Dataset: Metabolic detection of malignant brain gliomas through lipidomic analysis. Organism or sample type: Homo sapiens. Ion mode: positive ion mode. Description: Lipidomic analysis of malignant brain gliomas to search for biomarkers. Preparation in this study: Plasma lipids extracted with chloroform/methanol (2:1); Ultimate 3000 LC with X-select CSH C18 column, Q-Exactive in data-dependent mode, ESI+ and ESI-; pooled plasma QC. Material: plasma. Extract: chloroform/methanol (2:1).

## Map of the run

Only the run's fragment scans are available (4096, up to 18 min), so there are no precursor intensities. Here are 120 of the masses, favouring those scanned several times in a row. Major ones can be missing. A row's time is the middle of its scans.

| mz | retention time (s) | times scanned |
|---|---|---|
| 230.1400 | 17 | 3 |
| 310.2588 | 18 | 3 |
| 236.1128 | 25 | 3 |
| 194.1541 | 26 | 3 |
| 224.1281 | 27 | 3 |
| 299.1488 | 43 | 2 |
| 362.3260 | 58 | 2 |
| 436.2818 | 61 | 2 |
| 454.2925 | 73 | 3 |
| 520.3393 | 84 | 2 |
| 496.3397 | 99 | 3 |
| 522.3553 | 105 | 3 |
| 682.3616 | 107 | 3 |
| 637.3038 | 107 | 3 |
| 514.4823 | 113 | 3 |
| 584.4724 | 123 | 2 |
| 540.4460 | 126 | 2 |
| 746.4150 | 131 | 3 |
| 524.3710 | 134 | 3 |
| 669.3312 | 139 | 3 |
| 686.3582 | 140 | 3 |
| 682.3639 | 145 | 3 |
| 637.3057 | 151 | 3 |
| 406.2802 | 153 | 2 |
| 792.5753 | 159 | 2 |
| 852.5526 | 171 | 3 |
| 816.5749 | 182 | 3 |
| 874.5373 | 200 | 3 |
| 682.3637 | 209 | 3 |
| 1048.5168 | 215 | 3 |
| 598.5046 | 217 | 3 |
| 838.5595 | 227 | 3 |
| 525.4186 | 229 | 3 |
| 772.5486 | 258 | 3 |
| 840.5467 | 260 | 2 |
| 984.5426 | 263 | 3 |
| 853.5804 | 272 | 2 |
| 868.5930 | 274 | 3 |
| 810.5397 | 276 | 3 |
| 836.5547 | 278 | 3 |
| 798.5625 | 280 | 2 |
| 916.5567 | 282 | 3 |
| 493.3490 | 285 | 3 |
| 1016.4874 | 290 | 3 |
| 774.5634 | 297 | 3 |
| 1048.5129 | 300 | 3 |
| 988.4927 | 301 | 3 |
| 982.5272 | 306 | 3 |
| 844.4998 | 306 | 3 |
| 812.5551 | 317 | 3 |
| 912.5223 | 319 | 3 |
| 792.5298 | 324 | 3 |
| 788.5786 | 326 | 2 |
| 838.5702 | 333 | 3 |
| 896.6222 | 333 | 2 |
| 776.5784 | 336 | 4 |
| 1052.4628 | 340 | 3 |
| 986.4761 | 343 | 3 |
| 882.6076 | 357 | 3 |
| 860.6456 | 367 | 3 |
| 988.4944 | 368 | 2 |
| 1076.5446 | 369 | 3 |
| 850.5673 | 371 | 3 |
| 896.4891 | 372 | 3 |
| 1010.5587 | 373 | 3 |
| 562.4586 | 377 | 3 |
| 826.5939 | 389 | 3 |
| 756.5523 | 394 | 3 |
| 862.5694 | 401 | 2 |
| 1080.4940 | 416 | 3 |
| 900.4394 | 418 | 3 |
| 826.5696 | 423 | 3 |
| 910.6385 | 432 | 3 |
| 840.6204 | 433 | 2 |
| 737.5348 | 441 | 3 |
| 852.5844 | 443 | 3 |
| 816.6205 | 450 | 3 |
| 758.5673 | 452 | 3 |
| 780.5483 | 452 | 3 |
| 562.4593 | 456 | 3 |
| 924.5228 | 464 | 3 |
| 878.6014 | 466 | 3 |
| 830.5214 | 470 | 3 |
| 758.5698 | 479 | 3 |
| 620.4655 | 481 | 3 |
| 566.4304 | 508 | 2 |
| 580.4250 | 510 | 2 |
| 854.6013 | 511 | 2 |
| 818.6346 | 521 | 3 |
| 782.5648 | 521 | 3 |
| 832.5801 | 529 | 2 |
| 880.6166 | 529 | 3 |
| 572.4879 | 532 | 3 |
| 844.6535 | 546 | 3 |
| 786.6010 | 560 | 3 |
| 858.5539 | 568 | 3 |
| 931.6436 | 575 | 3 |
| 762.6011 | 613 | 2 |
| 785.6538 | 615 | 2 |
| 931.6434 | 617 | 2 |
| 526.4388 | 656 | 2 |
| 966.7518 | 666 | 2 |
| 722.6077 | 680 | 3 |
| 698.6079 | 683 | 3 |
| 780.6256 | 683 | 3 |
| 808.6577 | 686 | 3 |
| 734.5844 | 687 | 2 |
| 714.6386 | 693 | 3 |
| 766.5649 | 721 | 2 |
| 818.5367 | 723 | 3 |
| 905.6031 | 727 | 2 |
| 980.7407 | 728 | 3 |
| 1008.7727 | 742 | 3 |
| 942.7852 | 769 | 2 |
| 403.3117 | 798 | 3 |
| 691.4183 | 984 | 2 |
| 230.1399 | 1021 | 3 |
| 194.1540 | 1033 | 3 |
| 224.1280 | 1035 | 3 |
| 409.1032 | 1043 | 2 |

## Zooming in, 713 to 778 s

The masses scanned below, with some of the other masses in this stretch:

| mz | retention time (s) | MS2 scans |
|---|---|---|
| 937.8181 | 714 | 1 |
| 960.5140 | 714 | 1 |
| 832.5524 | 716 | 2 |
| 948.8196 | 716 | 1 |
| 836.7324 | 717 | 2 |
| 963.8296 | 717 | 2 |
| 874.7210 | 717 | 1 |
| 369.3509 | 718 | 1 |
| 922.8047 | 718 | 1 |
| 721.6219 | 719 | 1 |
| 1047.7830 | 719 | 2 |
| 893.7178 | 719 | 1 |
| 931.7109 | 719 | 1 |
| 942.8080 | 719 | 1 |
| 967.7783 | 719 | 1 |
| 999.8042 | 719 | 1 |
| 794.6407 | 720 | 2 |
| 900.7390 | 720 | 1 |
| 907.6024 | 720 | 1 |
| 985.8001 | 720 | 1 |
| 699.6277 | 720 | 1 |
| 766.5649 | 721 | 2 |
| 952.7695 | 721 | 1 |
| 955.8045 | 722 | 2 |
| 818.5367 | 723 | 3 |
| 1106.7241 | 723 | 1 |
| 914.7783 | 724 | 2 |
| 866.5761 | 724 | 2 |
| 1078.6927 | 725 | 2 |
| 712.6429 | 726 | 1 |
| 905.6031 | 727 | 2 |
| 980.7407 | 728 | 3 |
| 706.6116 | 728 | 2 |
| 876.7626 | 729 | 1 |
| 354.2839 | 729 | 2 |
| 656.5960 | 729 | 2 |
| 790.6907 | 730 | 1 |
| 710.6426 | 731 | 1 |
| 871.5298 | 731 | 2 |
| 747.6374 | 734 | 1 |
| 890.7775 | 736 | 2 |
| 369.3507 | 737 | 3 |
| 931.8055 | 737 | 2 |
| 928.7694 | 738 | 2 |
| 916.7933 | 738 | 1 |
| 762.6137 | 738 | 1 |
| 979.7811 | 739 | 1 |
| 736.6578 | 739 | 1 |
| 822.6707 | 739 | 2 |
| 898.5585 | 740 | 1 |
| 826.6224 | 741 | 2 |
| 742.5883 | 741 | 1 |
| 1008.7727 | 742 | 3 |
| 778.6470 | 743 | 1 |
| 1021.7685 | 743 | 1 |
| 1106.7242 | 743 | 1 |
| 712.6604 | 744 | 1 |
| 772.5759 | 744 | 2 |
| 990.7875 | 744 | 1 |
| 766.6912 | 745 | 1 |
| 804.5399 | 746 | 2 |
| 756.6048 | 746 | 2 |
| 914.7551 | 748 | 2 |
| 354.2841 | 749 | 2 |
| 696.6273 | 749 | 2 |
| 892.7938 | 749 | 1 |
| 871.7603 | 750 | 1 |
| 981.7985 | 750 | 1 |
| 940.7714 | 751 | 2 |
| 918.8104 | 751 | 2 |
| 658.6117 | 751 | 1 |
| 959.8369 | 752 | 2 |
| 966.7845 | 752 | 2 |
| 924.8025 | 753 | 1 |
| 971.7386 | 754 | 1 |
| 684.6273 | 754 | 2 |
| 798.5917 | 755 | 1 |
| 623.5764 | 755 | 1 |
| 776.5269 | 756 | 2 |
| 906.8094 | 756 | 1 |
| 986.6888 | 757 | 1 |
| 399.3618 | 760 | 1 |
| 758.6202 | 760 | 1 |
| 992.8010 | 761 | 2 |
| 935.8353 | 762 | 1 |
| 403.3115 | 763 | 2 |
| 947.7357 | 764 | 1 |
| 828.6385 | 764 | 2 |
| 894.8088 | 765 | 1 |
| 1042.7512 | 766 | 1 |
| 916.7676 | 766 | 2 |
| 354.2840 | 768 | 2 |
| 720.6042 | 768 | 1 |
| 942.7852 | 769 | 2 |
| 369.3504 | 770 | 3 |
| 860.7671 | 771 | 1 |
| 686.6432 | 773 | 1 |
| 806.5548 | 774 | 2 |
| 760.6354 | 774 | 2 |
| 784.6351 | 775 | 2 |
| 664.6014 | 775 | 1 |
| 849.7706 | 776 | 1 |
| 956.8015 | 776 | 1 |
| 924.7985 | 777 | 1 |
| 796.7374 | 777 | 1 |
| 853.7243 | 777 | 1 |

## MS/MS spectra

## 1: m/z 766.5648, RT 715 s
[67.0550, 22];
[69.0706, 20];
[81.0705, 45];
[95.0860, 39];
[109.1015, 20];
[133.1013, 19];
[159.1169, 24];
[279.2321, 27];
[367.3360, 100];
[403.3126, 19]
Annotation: Low-mass fragments fit 159.1169 C12H15+, 133.1013 C10H13+, 109.1015 C8H13+, 95.0860 C7H11+, 81.0705 C6H9+, 69.0706 C5H9+, 67.0550 C5H7+. No confident formula. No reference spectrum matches.

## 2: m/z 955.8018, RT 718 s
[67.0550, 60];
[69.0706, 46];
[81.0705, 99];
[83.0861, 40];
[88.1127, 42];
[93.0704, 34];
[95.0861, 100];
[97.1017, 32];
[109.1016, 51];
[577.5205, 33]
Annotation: Ion formula probably C59H107N2O7+. Another ion of the same compound would help confirm this.
Peak assignments: 67.0550: C5H7+ | 69.0706: C5H9+ | 81.0705: C6H9+ | 83.0861: C6H11+ | 88.1127: C5H14N+ | 93.0704: C7H9+ | 95.0861: C7H11+ | 97.1017: C7H13+ | 109.1016: C8H13+

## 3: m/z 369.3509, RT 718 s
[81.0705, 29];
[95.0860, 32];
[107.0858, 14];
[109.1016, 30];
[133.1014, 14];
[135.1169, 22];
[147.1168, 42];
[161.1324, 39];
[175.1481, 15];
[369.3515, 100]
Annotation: The ion is C27H45+. Class: Steroids and steroid derivatives. May be an in-source fragment.
Peak assignments: 81.0705: C6H9+ | 95.0860: C7H11+ | 107.0858: C8H11+ | 109.1016: C8H13+ | 133.1014: C10H13+ | 135.1169: C10H15+ | 147.1168: C11H15+ | 161.1324: C12H17+ | 175.1481: C13H19+ (loss of C14H26) | 369.3515: C27H45+ precursor

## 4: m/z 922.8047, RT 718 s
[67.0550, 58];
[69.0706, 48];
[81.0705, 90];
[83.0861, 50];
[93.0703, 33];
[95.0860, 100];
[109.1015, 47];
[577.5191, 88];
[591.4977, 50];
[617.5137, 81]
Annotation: C56H108NO8+; most likely C56H104O8 as [M+NH4]+. No structure assigned.
Peak assignments: 67.0550: C5H7+ | 69.0706: C5H9+ | 81.0705: C6H9+ | 83.0861: C6H11+ | 93.0703: C7H9+ | 95.0860: C7H11+ | 109.1015: C8H13+ | 577.5191: C37H69O4+ | 591.4977: C37H67O5+

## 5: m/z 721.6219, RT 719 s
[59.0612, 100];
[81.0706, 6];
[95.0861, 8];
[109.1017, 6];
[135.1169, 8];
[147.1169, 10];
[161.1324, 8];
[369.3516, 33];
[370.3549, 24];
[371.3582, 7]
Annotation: Ion formula probably C47H81N2O3+. Another ion of the same compound would help confirm this.
Peak assignments: 59.0612: C2H7N2+ | 81.0706: C6H9+ | 95.0861: C7H11+ | 109.1017: C8H13+ | 135.1169: C10H15+ | 147.1169: C11H15+ | 161.1324: C12H17+ | 369.3516: C27H45+

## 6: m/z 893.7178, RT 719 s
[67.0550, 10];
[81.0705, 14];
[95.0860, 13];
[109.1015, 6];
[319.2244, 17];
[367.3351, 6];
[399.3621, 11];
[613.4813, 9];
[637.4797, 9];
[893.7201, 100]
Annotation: Ion formula probably C55H98NaO7+.
Peak assignments: 67.0550: C5H7+ | 81.0705: C6H9+ | 95.0860: C7H11+ | 109.1015: C8H13+ | 319.2244: C18H32NaO3+ | 637.4797: C39H66NaO5+ | 893.7201: C55H98NaO7+ precursor

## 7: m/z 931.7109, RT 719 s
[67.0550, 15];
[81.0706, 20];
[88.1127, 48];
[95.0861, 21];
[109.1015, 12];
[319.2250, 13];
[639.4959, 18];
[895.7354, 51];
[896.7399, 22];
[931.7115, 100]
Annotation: Losses from the precursor: HCl to 895.7354. Low-mass fragments fit 109.1015 C8H13+, 95.0861 C7H11+, 88.1127 C5H14N+, 81.0706 C6H9+, 67.0550 C5H7+. No confident formula. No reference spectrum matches.

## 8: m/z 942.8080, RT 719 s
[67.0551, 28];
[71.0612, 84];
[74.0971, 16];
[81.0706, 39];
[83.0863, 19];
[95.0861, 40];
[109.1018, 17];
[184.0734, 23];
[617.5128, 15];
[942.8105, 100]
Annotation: Low-mass fragments fit 109.1018 C8H13+, 95.0861 C7H11+, 83.0863 C6H11+, 81.0706 C6H9+, 74.0971 C4H12N+, 71.0612 C3H7N2+, 67.0551 C5H7+. No confident formula. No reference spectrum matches.

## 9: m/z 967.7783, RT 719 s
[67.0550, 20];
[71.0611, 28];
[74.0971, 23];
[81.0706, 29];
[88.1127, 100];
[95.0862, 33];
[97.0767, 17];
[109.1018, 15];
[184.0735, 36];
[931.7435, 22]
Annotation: Low-mass fragments fit 109.1018 C8H13+, 97.0767 C5H9N2+, 95.0862 C7H11+, 88.1127 C5H14N+, 81.0706 C6H9+, 74.0971 C4H12N+, 71.0611 C3H7N2+, 67.0550 C5H7+. No confident formula. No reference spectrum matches.

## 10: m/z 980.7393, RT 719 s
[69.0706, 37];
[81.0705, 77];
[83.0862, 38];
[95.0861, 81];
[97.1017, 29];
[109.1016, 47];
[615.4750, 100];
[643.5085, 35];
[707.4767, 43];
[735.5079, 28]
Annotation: Low-mass fragments fit 109.1016 C8H13+, 97.1017 C7H13+, 95.0861 C7H11+, 83.0862 C6H11+, 81.0705 C6H9+, 69.0706 C5H9+. No confident formula. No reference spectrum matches.

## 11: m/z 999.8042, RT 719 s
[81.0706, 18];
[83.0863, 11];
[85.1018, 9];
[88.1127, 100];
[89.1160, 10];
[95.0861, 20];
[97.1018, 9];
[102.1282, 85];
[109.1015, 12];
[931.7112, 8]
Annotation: Low-mass fragments fit 109.1015 C8H13+, 102.1282 C6H16N+, 97.1018 C7H13+, 95.0861 C7H11+, 88.1127 C5H14N+, 85.1018 C6H13+, 83.0863 C6H11+, 81.0706 C6H9+. No confident formula. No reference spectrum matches.

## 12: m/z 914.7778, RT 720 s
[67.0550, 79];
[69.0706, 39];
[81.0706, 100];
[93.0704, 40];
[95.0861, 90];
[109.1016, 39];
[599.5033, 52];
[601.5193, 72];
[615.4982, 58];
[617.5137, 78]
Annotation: C57H104NO7+; most likely C57H100O7 as [M+NH4]+. No structure assigned. Class: Glycerolipids.
Peak assignments: 67.0550: C5H7+ | 69.0706: C5H9+ | 81.0706: C6H9+ | 93.0704: C7H9+ | 95.0861: C7H11+ | 109.1016: C8H13+ | 599.5033: C39H67O4+ | 601.5193: C39H69O4+ | 615.4982: C39H67O5+ | 617.5137: C39H69O5+

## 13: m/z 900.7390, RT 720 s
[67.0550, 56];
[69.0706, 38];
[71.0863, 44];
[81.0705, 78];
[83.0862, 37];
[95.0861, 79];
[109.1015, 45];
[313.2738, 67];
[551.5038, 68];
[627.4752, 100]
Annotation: Ion formula probably C59H98NO5+. Another ion of the same compound would help confirm this.
Peak assignments: 67.0550: C5H7+ | 69.0706: C5H9+ | 71.0863: C5H11+ | 81.0705: C6H9+ | 83.0862: C6H11+ | 95.0861: C7H11+ | 109.1015: C8H13+ | 313.2738: C19H37O3+ | 551.5038: C35H67O4+ | 627.4752: C43H63O3+

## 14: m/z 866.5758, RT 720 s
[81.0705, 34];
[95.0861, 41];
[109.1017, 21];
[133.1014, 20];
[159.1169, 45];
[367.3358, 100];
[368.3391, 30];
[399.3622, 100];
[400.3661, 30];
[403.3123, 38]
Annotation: Low-mass fragments fit 159.1169 C12H15+, 133.1014 C10H13+, 109.1017 C8H13+, 95.0861 C7H11+, 81.0705 C6H9+. No confident formula. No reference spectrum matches.

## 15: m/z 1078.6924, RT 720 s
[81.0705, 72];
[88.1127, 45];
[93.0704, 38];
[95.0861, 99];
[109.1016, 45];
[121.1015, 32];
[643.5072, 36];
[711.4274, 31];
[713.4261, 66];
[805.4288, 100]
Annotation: Low-mass fragments fit 121.1015 C9H13+, 109.1016 C8H13+, 95.0861 C7H11+, 93.0704 C7H9+, 88.1127 C5H14N+, 81.0705 C6H9+. No confident formula. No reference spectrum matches.

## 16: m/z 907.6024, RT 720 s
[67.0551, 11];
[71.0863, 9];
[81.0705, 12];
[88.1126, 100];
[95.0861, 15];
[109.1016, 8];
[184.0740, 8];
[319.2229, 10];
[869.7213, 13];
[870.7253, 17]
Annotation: Low-mass fragments fit 109.1016 C8H13+, 95.0861 C7H11+, 88.1126 C5H14N+, 81.0705 C6H9+, 71.0863 C5H11+, 67.0551 C5H7+. No confident formula. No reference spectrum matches.

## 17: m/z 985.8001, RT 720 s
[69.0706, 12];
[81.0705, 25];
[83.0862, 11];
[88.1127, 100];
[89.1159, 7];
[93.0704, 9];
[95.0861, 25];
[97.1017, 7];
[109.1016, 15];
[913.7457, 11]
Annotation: Low-mass fragments fit 109.1016 C8H13+, 97.1017 C7H13+, 95.0861 C7H11+, 93.0704 C7H9+, 88.1127 C5H14N+, 83.0862 C6H11+, 81.0705 C6H9+, 69.0706 C5H9+. No confident formula. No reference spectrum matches.

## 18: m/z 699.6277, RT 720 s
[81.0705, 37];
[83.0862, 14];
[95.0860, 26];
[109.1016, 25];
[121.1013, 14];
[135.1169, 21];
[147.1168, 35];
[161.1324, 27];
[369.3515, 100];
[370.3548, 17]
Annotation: Ion formula probably C46H83O4+.
Peak assignments: 81.0705: C6H9+ | 83.0862: C6H11+ | 95.0860: C7H11+ | 109.1016: C8H13+ | 121.1013: C9H13+ | 135.1169: C10H15+ | 147.1168: C11H15+ | 161.1324: C12H17+ | 369.3515: C27H45+

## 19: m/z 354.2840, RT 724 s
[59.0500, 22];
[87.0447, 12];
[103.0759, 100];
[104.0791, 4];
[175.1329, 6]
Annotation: C17H40NO6+; most likely C17H36O6 as [M+NH4]+. No structure assigned. Class: Organooxygen compounds.
Peak assignments: 59.0500: C3H7O+ | 87.0447: C4H7O2+ | 103.0759: C5H11O2+ | 175.1329: C9H19O3+
Candidates for C17H36O6 [M+NH4]+, with the chance of each: CCCCOCCOCCOCOCCOCCOCCCC, p=0.42 | something else, p=0.58

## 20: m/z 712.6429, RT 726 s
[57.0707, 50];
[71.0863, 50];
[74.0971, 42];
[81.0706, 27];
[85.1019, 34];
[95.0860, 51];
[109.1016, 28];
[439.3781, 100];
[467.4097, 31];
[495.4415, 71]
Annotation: The ion is C43H86NO6+. Class: Glycerolipids.
Peak assignments: 57.0707: C4H9+ | 71.0863: C5H11+ | 81.0706: C6H9+ | 85.1019: C6H13+ | 95.0860: C7H11+ | 109.1016: C8H13+ | 439.3781: C27H51O4+ | 467.4097: C29H55O4+ | 495.4415: C31H59O4+

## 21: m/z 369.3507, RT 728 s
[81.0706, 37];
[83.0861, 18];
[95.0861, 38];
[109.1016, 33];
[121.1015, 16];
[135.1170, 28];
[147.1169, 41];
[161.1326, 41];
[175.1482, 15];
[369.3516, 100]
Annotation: The ion is C27H45+. Class: Steroids and steroid derivatives. May be an in-source fragment.
Peak assignments: 81.0706: C6H9+ | 83.0861: C6H11+ | 95.0861: C7H11+ | 109.1016: C8H13+ | 121.1015: C9H13+ | 135.1170: C10H15+ | 147.1169: C11H15+ | 161.1326: C12H17+ | 175.1482: C13H19+ (loss of C14H26) | 369.3516: C27H45+ precursor

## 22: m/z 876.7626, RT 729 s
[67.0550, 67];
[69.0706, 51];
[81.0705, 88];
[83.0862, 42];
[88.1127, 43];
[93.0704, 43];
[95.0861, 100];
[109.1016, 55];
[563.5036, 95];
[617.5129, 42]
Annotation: The ion is C54H102NO7+. Class: Glycerolipids.
Peak assignments: 67.0550: C5H7+ | 69.0706: C5H9+ | 81.0705: C6H9+ | 83.0862: C6H11+ | 93.0704: C7H9+ | 95.0861: C7H11+ | 109.1016: C8H13+ | 563.5036: C36H67O4+ | 617.5129: C39H69O5+

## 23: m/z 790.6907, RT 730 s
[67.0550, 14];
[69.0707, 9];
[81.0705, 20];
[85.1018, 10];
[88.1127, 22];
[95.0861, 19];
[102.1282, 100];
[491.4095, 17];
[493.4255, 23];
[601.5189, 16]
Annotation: The ion is C49H92NO6+. Class: Glycerolipids.
Peak assignments: 67.0550: C5H7+ | 69.0707: C5H9+ | 81.0705: C6H9+ | 85.1018: C6H13+ | 95.0861: C7H11+ | 491.4095: C31H55O4+ | 493.4255: C31H57O4+ | 601.5189: C39H69O4+ (loss of C10H23NO2)

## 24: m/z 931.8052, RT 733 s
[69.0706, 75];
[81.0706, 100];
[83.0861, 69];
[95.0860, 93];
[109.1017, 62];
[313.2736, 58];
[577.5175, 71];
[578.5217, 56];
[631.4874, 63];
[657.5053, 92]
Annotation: The ion is C57H107N2O7+. Another ion of the same compound would help confirm this.
Peak assignments: 69.0706: C5H9+ | 81.0706: C6H9+ | 83.0861: C6H11+ | 95.0860: C7H11+ | 109.1017: C8H13+ | 313.2736: C19H37O3+

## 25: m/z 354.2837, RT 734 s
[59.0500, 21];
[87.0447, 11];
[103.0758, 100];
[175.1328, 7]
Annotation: C17H40NO6+; most likely C17H36O6 as [M+NH4]+. No structure assigned. Class: Organooxygen compounds.
Peak assignments: 59.0500: C3H7O+ | 87.0447: C4H7O2+ | 103.0758: C5H11O2+ | 175.1328: C9H19O3+
Candidates for C17H36O6 [M+NH4]+, with the chance of each: CCCCOCCOCCOCOCCOCCOCCCC, p=0.42 | something else, p=0.58

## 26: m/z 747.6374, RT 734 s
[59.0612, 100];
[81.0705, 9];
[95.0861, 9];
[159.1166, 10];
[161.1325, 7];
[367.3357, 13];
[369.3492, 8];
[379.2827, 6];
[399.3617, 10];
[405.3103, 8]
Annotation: Ion formula probably C49H83N2O3+. Another ion of the same compound would help confirm this.
Peak assignments: 59.0612: C2H7N2+ | 81.0705: C6H9+ | 95.0861: C7H11+ | 159.1166: C12H15+ | 161.1325: C12H17+ | 369.3492: C22H45N2O2+ | 405.3103: C24H41N2O3+

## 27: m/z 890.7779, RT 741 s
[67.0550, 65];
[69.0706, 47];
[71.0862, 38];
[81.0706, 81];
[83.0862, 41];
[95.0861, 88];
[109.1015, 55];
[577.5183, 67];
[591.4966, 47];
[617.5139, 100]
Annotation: C55H104NO7+; most likely C55H100O7 as [M+NH4]+. No structure assigned. Class: Glycerolipids.
Peak assignments: 67.0550: C5H7+ | 69.0706: C5H9+ | 71.0862: C5H11+ | 81.0706: C6H9+ | 83.0862: C6H11+ | 95.0861: C7H11+ | 109.1015: C8H13+ | 577.5183: C37H69O4+ | 591.4966: C37H67O5+ | 617.5139: C39H69O5+

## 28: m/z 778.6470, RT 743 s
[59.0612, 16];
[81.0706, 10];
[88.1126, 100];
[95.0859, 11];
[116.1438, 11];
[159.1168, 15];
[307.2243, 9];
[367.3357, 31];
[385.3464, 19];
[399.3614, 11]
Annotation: Low-mass fragments fit 159.1168 C12H15+, 116.1438 C7H18N+, 95.0859 C7H11+, 88.1126 C5H14N+, 81.0706 C6H9+, 59.0612 C2H7N2+. No confident formula. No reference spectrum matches.

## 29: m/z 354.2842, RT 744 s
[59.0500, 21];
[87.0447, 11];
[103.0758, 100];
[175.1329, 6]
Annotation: C17H40NO6+; most likely C17H36O6 as [M+NH4]+. No structure assigned. Class: Organooxygen compounds.
Peak assignments: 59.0500: C3H7O+ | 87.0447: C4H7O2+ | 103.0758: C5H11O2+ | 175.1329: C9H19O3+
Candidates for C17H36O6 [M+NH4]+, with the chance of each: CCCCOCCOCCOCOCCOCCOCCCC, p=0.42 | something else, p=0.58

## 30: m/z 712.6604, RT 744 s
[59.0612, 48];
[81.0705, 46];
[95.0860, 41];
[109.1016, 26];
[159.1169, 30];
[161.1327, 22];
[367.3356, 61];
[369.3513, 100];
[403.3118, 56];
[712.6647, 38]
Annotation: The ion is C47H86NO3+. Class: Steroids and steroid derivatives.
Peak assignments: 81.0705: C6H9+ | 95.0860: C7H11+ | 109.1016: C8H13+ | 159.1169: C12H15+ | 161.1327: C12H17+ | 367.3356: C27H43+ | 369.3513: C27H45+ | 403.3118: C25H41NO3+• | 712.6647: C47H86NO3+ precursor

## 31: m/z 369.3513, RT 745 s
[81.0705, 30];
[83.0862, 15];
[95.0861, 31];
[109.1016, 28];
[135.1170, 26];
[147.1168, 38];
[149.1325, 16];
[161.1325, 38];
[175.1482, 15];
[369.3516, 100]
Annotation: The ion is C27H45+. Class: Steroids and steroid derivatives. May be an in-source fragment.
Peak assignments: 81.0705: C6H9+ | 83.0862: C6H11+ | 95.0861: C7H11+ | 109.1016: C8H13+ | 135.1170: C10H15+ | 147.1168: C11H15+ | 149.1325: C11H17+ | 161.1325: C12H17+ | 175.1482: C13H19+ (loss of C14H26) | 369.3516: C27H45+ precursor

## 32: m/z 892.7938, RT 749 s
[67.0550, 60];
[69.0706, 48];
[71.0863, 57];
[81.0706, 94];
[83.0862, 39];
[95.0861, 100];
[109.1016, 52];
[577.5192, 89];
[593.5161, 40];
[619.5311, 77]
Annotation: Ion formula probably C55H106NO7+.
Peak assignments: 67.0550: C5H7+ | 69.0706: C5H9+ | 71.0863: C5H11+ | 81.0706: C6H9+ | 83.0862: C6H11+ | 95.0861: C7H11+ | 109.1016: C8H13+ | 577.5192: C37H69O4+ | 593.5161: C37H69O5+ | 619.5311: C39H71O5+

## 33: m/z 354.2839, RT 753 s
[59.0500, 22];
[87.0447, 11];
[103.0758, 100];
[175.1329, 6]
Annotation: C17H40NO6+; most likely C17H36O6 as [M+NH4]+. No structure assigned. Class: Organooxygen compounds.
Peak assignments: 59.0500: C3H7O+ | 87.0447: C4H7O2+ | 103.0758: C5H11O2+ | 175.1329: C9H19O3+
Candidates for C17H36O6 [M+NH4]+, with the chance of each: CCCCOCCOCCOCOCCOCCOCCCC, p=0.42 | something else, p=0.58

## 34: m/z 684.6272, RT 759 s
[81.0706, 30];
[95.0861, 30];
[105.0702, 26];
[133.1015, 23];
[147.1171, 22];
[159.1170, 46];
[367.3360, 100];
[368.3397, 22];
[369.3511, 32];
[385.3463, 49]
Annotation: C45H82NO3+; most likely C45H78O3 as [M+NH4]+. No structure assigned. Class: Steroids and steroid derivatives.
Peak assignments: 81.0706: C6H9+ | 95.0861: C7H11+ | 105.0702: C8H9+ | 133.1015: C10H13+ | 147.1171: C11H15+ | 159.1170: C12H15+ | 367.3360: C27H43+ | 369.3511: C27H45+ | 385.3463: C27H45O+
Candidates for C45H78O3 [M+NH4]+, with the chance of each: CCCCCCCCC=CCCCCCCCC(=O)OC1C=C2CC(O)CCC2(C)C2CCC3(C)C(C(C)CCCC(C)C)CCC3C12, p=0.05 | CCCCCCCCC=CCCCCCCCC(=O)OC1CC(O)CC2=CCC3C4CCC(C(C)CCCC(C)C)C4(C)CCC3C21C, p=0.04 | CCCCCCCCC=CCCCCCCCC(=O)OC1CCC2(C)C(=CC(O)C3C2CCC2(C)C(C(C)CCCC(C)C)CCC32)C1, p=0.04 | something else, p=0.87

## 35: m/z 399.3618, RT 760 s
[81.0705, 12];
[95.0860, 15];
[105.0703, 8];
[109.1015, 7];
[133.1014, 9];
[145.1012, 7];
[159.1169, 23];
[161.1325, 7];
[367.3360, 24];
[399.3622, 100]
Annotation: The ion is C28H47O+. Class: Steroids and steroid derivatives.
Peak assignments: 81.0705: C6H9+ | 95.0860: C7H11+ | 105.0703: C8H9+ | 109.1015: C8H13+ | 133.1014: C10H13+ | 145.1012: C11H13+ | 159.1169: C12H15+ | 161.1325: C12H17+ | 367.3360: C27H43+ (loss of CH4O) | 399.3622: C28H47O+ precursor

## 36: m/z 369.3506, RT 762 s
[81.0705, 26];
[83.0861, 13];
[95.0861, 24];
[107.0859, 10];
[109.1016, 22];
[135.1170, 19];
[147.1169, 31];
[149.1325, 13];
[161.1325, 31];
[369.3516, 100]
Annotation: The ion is C27H45+. Class: Steroids and steroid derivatives. May be an in-source fragment.
Peak assignments: 81.0705: C6H9+ | 83.0861: C6H11+ | 95.0861: C7H11+ | 107.0859: C8H11+ | 109.1016: C8H13+ | 135.1170: C10H15+ | 147.1169: C11H15+ | 149.1325: C11H17+ | 161.1325: C12H17+ | 369.3516: C27H45+ precursor

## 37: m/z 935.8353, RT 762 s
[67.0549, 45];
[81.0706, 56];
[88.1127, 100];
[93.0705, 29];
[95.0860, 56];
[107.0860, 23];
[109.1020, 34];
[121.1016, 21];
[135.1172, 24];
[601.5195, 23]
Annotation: The ion is C57H111N2O7+. Another ion of the same compound would help confirm this.
Peak assignments: 67.0549: C5H7+ | 81.0706: C6H9+ | 88.1127: C5H14N+ | 93.0705: C7H9+ | 95.0860: C7H11+ | 107.0860: C8H11+ | 109.1020: C8H13+ | 121.1016: C9H13+ | 135.1172: C10H15+ | 601.5195: C34H69N2O6+

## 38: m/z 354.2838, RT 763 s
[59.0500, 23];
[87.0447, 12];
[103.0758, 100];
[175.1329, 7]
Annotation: C17H40NO6+; most likely C17H36O6 as [M+NH4]+. No structure assigned. Class: Organooxygen compounds.
Peak assignments: 59.0500: C3H7O+ | 87.0447: C4H7O2+ | 103.0758: C5H11O2+ | 175.1329: C9H19O3+
Candidates for C17H36O6 [M+NH4]+, with the chance of each: CCCCOCCOCCOCOCCOCCOCCCC, p=0.42 | something else, p=0.58

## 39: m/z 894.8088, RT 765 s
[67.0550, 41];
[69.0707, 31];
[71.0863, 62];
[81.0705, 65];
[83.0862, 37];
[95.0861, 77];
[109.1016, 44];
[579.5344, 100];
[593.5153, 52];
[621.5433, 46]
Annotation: The ion is C55H108NO7+. Class: Glycerolipids.
Peak assignments: 67.0550: C5H7+ | 69.0707: C5H9+ | 71.0863: C5H11+ | 81.0705: C6H9+ | 83.0862: C6H11+ | 95.0861: C7H11+ | 109.1016: C8H13+ | 579.5344: C37H71O4+ | 593.5153: C37H69O5+ | 621.5433: C39H73O5+

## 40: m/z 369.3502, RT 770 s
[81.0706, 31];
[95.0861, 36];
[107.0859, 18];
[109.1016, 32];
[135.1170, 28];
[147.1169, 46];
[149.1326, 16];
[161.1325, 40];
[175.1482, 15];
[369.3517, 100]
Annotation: The ion is C27H45+. Class: Steroids and steroid derivatives. May be an in-source fragment.
Peak assignments: 81.0706: C6H9+ | 95.0861: C7H11+ | 107.0859: C8H11+ | 109.1016: C8H13+ | 135.1170: C10H15+ | 147.1169: C11H15+ | 149.1326: C11H17+ | 161.1325: C12H17+ | 175.1482: C13H19+ (loss of C14H26) | 369.3517: C27H45+ precursor

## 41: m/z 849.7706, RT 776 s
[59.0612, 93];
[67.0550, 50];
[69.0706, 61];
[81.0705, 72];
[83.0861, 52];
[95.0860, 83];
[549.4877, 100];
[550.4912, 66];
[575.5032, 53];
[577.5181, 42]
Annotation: Ion formula probably C53H102NO6+.

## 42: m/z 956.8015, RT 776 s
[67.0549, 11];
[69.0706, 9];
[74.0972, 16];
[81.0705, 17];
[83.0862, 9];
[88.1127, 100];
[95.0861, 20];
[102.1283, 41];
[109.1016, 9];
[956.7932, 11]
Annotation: Ion formula probably C63H106NO5+. Another ion of the same compound would help confirm this.
Peak assignments: 67.0549: C5H7+ | 69.0706: C5H9+ | 74.0972: C4H12N+ | 81.0705: C6H9+ | 83.0862: C6H11+ | 88.1127: C5H14N+ | 95.0861: C7H11+ | 102.1283: C6H16N+ | 109.1016: C8H13+

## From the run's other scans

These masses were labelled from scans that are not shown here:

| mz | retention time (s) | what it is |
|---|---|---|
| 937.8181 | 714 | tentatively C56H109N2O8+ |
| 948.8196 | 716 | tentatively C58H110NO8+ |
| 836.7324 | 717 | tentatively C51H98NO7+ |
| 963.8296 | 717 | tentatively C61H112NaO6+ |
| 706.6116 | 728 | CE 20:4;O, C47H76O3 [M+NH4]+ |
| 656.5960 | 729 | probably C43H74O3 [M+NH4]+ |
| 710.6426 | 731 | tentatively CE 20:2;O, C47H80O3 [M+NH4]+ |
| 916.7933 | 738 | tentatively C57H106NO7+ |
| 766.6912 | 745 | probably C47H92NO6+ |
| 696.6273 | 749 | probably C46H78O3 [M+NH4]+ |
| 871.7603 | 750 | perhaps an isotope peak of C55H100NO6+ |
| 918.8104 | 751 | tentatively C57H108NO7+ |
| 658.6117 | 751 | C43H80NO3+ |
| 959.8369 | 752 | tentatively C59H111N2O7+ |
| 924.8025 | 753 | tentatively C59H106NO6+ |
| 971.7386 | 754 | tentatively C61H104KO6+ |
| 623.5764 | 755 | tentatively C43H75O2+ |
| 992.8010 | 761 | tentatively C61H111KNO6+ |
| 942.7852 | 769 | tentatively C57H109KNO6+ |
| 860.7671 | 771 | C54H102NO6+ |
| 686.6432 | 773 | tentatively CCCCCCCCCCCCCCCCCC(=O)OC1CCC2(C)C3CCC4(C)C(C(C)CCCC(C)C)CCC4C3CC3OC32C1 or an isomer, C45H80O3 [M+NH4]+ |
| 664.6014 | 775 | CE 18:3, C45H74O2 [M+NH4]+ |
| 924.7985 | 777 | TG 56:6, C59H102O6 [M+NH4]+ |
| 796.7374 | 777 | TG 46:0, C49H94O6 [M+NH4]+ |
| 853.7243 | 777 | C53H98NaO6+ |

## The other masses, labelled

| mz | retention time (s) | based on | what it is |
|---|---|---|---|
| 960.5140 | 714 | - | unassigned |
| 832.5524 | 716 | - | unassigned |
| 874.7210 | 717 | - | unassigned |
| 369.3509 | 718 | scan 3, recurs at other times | C27H45+ (perhaps background, or a peak's tail) |
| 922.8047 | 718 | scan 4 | probably C56H104O8 [M+NH4]+ |
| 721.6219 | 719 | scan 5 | tentatively C47H81N2O3+ |
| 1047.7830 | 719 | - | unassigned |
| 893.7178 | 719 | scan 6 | tentatively C55H98NaO7+ |
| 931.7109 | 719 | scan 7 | unassigned |
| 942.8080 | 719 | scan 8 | unassigned |
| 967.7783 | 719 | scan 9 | unassigned |
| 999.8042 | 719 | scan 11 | unassigned |
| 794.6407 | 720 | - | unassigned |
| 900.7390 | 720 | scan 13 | tentatively C59H98NO5+ |
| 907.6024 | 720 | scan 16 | unassigned |
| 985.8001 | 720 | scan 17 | unassigned |
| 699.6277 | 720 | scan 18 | tentatively C46H83O4+ |
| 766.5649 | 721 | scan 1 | unassigned |
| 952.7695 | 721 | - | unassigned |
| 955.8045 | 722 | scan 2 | tentatively C59H107N2O7+ |
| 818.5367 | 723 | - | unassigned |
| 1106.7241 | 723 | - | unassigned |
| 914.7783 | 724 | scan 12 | probably C57H100O7 [M+NH4]+ |
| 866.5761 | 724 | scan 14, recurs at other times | unassigned (perhaps background, or a peak's tail) |
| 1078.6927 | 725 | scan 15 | unassigned |
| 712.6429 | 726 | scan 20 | C43H86NO6+ |
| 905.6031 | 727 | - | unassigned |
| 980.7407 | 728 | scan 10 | unassigned |
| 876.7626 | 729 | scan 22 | C54H102NO7+ |
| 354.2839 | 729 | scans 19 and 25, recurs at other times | probably C17H36O6 [M+NH4]+ (perhaps background, or a peak's tail) |
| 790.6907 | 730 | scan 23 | C49H92NO6+ |
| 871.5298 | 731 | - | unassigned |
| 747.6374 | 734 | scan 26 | tentatively C49H83N2O3+ |
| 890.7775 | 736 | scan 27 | probably C55H100O7 [M+NH4]+ |
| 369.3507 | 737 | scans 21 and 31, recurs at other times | C27H45+ (perhaps background, or a peak's tail) |
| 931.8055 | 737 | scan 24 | probably C57H107N2O7+ |
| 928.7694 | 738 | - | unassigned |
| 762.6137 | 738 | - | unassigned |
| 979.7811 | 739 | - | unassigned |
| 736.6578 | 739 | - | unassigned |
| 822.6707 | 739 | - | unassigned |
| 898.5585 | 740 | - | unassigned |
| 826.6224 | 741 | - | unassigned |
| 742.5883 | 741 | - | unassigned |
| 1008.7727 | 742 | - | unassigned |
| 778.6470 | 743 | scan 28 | unassigned |
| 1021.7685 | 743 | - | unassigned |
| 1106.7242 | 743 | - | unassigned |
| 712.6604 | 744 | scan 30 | C47H86NO3+ |
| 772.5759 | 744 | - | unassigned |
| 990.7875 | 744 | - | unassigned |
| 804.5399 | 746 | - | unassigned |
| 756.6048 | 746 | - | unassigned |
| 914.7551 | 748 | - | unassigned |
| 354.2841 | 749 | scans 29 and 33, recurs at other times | probably C17H36O6 [M+NH4]+ (perhaps background, or a peak's tail) |
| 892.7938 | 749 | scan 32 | tentatively C55H106NO7+ |
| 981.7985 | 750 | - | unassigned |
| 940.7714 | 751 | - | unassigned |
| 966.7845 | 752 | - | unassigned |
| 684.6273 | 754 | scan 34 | probably C45H78O3 [M+NH4]+ |
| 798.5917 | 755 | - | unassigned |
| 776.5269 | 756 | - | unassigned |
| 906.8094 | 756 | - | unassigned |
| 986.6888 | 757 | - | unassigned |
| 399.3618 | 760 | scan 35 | C28H47O+ |
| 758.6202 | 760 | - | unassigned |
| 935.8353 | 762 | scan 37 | probably C57H111N2O7+ |
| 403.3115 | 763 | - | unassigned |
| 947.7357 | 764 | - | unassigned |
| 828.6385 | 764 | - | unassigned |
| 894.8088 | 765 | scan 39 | C55H108NO7+ |
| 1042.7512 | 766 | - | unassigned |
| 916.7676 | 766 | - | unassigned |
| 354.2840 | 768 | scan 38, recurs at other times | probably C17H36O6 [M+NH4]+ (perhaps background, or a peak's tail) |
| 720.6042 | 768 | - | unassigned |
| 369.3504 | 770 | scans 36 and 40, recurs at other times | C27H45+ (perhaps background, or a peak's tail) |
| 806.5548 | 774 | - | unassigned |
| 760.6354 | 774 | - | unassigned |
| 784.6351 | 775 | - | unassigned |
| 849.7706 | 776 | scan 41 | perhaps an isotope peak of C53H102NO6+ |
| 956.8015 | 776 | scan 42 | tentatively C63H106NO5+ |